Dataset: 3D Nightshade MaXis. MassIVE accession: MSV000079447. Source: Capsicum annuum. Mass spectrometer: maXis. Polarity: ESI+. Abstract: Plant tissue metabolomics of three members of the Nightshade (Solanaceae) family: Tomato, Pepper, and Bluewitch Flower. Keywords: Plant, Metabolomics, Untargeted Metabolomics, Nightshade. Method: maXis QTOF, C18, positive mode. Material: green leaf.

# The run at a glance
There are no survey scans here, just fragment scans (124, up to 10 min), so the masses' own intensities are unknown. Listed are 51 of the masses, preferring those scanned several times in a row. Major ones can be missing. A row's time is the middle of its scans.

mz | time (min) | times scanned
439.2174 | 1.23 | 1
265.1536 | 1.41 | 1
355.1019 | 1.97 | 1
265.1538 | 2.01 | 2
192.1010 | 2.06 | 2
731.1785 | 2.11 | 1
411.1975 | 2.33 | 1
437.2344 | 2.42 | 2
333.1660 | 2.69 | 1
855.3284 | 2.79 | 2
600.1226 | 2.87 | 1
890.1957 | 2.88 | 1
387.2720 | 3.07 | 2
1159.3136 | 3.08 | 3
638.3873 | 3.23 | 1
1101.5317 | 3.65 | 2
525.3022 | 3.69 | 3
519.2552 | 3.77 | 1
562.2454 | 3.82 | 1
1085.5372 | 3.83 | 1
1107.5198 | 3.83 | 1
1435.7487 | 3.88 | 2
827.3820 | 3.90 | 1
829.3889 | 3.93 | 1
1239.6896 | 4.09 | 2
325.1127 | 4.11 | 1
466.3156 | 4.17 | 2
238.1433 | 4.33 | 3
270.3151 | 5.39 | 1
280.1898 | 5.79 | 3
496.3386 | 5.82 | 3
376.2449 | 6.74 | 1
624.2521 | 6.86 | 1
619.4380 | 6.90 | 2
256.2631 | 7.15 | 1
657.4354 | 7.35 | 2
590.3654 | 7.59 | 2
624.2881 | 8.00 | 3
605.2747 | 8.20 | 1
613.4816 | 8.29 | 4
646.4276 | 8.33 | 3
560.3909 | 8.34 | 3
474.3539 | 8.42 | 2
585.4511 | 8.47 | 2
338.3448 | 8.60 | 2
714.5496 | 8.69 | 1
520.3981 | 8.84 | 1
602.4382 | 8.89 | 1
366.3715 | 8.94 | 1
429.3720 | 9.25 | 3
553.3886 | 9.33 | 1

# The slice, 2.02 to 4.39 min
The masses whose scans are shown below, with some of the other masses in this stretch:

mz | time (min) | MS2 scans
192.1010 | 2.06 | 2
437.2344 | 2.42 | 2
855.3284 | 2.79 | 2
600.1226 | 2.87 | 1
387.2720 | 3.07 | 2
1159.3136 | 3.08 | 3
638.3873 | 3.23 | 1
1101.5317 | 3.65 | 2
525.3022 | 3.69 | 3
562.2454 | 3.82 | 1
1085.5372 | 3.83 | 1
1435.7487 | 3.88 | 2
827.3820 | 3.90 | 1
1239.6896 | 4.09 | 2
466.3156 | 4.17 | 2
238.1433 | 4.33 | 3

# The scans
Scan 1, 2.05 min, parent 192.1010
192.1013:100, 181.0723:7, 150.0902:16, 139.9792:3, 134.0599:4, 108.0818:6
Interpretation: Tentative composition C11H14NO2+.
Peak formulas, by exact mass:
- 108.0818 = C7H10N+ loss of C4H4O2
- 134.0599 = C8H8NO+ loss of C3H6O
- 150.0902 = C9H12NO+ loss of C2H2O
- 192.1013 = C11H14NO2+ (precursor)

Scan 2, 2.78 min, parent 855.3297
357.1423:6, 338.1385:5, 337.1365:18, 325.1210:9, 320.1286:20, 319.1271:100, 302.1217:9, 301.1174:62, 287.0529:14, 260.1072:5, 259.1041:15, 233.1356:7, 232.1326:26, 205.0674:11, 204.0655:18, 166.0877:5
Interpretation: Tentative composition C41H51N4O16+.
Peak formulas, by exact mass:
- 204.0655 = C11H10NO3+
- 232.1326 = C14H18NO2+
- 301.1174 = C16H17N2O4+
- 325.1210 = C23H17O2+

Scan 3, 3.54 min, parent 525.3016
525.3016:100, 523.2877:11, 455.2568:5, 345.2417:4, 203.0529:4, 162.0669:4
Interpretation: Ion formula C26H46NaO9+; adduct and structure open. A better scan would help confirm this.

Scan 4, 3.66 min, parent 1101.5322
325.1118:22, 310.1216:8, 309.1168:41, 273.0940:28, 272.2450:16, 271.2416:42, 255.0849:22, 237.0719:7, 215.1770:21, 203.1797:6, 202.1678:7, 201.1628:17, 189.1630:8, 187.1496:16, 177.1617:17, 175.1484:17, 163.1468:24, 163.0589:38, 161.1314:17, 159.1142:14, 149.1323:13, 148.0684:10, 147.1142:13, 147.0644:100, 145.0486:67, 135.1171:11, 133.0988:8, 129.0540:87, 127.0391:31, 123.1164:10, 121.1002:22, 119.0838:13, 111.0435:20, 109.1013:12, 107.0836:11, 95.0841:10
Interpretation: C50H85O26+; most likely C50H84O26 as [M+H]+. No structure assigned. Class: Prenol lipids.
Structure candidates for C50H84O26 [M+H]+, most likely first:
- C=CC(C)(CCC=C(C)CCC=C(C)CCC=C(C)COC1OC(COC2OC(C)C(O)C(O)C2O)C(O)C(O)C1OC1OC(CO)C(O)C(O)C1O)OC1OC(CO)C(O)C(O)C1OC1OC(CO)C(O)C(O)C1O (0.20)
- Capsianoside III, C=CC(C)(CCC=C(C)CCC=C(C)CCC=C(C)COC1OC(CO)C(O)C(O)C1OC1OC(COC2OC(C)C(O)C(O)C2O)C(O)C(O)C1O)OC1OC(CO)C(O)C(O)C1OC1OC(CO)C(O)C(O)C1O (0.17)
- C=CC(C)(CCC=C(C)CCC=C(C)CCC=C(C)COC1OC(COC2OC(C)C(O)C(O)C2O)C(O)C(O)C1OC1OC(CO)C(O)C(O)C1O)OC1OC(CO)C(OC2OC(CO)C(O)C(O)C2O)C(O)C1O (0.05)
- C=CC(C)(CCC=C(C)CCC=C(C)C(O)CC=C(C)COC1OC(COC2OC(C)C(O)C(O)C2O)C(OC2OC(C)C(O)C(O)C2O)C(O)C1O)OC1OC(CO)C(O)C(O)C1OC1OC(CO)C(O)C(O)C1O (0.04)
- not listed (0.54)
Peak formulas, by exact mass:
- 109.1013 = C8H13+
- 111.0435 = C6H7O2+
- 121.1002 = C9H13+
- 123.1164 = C9H15+
- 127.0391 = C6H7O3+
- 129.0540 = C6H9O3+
- 135.1171 = C10H15+
- 145.0486 = C6H9O4+
- 147.0644 = C6H11O4+
- 149.1323 = C11H17+
- 161.1314 = C12H17+
- 163.0589 = C6H11O5+
- 163.1468 = C12H19+
- 175.1484 = C13H19+
- 189.1630 = C14H21+
- 201.1628 = C15H21+
- 203.1797 = C15H23+
- 255.0849 = C12H15O6+
- 271.2416 = C20H31+
- 309.1168 = C12H21O9+
- 325.1118 = C12H21O10+

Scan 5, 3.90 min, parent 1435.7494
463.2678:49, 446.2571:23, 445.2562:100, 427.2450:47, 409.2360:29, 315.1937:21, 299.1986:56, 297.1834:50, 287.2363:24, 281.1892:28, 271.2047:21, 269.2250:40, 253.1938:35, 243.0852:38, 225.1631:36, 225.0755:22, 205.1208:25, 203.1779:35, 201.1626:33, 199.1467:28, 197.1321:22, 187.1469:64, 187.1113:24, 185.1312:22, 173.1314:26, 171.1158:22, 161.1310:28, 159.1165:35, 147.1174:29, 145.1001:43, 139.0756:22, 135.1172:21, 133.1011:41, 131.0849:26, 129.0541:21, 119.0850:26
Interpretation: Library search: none. No formula scored well. Low-mass fragments fit 159.1165 C12H15+, 147.1174 C11H15+, 135.1172 C10H15+, 133.1011 C10H13+.

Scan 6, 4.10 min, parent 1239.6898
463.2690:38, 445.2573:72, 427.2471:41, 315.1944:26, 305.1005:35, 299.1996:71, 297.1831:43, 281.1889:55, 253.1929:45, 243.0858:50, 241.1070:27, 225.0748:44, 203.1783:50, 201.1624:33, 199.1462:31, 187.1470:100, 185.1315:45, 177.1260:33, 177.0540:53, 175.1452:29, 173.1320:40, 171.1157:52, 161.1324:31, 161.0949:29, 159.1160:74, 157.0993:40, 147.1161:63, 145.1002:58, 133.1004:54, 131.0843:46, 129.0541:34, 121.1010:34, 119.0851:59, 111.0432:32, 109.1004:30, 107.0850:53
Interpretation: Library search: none. No formula scored well. Low-mass fragments fit 161.1324 C12H17+, 121.1010 C9H13+, 119.0851 C9H11+.

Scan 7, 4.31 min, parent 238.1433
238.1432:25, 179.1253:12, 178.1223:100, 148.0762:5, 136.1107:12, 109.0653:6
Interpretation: C13H20NO3+; most likely C13H19NO3 as [M+H]+. No structure assigned.
Peak formulas, by exact mass:
- 109.0653 = C7H9O+
- 136.1107 = C9H14N+
- 148.0762 = C9H10NO+ loss of C4H10O2
- 178.1223 = C11H16NO+ loss of C2H4O2
- 238.1432 = C13H20NO3+ (precursor)

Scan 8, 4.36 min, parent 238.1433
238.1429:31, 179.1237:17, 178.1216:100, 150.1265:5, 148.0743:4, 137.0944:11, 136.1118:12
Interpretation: C13H20NO3+; most likely C13H19NO3 as [M+H]+. No structure assigned.
Peak formulas, by exact mass:
- 136.1118 = C9H14N+
- 148.0743 = C9H10NO+ loss of C4H10O2
- 150.1265 = C10H16N+ loss of C3H4O3
- 178.1216 = C11H16NO+ loss of C2H4O2
- 238.1429 = C13H20NO3+ (precursor)

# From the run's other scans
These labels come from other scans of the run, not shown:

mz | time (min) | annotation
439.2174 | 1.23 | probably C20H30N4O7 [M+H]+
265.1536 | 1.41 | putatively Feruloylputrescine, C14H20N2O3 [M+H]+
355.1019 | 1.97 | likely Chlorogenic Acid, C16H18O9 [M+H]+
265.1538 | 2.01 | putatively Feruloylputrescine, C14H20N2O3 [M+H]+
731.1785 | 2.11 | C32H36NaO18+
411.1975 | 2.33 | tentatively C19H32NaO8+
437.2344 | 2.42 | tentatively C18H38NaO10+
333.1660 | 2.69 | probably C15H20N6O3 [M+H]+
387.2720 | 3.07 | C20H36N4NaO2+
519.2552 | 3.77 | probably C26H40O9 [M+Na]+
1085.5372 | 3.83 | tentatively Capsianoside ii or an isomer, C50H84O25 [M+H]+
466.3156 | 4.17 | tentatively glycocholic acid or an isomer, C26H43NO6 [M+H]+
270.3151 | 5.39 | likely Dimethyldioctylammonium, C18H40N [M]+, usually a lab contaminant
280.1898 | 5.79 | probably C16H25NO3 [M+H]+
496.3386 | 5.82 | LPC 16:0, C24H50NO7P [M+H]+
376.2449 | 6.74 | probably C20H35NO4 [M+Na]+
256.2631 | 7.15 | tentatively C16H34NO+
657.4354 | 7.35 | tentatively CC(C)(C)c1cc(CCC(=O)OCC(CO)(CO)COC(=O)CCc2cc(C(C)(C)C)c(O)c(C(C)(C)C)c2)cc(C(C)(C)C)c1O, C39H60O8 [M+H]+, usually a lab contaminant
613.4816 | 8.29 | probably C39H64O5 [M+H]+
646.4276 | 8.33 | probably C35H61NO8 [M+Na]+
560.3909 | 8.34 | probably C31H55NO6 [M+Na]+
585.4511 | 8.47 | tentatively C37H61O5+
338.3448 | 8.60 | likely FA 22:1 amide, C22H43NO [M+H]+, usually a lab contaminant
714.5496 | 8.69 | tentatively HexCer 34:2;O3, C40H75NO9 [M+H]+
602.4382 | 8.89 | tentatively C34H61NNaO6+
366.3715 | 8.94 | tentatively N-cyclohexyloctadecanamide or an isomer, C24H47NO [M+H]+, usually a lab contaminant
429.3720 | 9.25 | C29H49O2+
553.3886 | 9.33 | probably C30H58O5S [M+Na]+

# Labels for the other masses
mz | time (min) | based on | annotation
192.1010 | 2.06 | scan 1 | tentatively C11H14NO2+
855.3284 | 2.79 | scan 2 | tentatively C41H51N4O16+
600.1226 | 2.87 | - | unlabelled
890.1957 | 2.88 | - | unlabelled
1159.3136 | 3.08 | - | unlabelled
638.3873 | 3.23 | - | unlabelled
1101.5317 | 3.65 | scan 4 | probably C50H84O26 [M+H]+
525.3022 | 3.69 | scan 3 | probably C26H46NaO9+
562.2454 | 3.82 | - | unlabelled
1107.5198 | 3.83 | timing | probably [M+Na]+ of the molecule that gives 1085.5372 (tentatively Capsianoside ii or an isomer)
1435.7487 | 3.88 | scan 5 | unlabelled
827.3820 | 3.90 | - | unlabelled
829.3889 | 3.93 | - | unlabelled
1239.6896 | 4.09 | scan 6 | unlabelled
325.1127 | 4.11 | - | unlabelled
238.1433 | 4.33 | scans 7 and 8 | probably C13H19NO3 [M+H]+
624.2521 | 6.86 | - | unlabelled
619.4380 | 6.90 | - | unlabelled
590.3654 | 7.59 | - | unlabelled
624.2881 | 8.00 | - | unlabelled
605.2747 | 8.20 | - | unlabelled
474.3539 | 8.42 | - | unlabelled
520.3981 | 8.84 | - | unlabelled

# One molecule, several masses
- At 3.83 min, 2 masses probably come from one molecule, tentatively Capsianoside ii or an isomer (C50H84O25): 1085.5372 [M+H]+ and 1107.5198 [M+Na]+.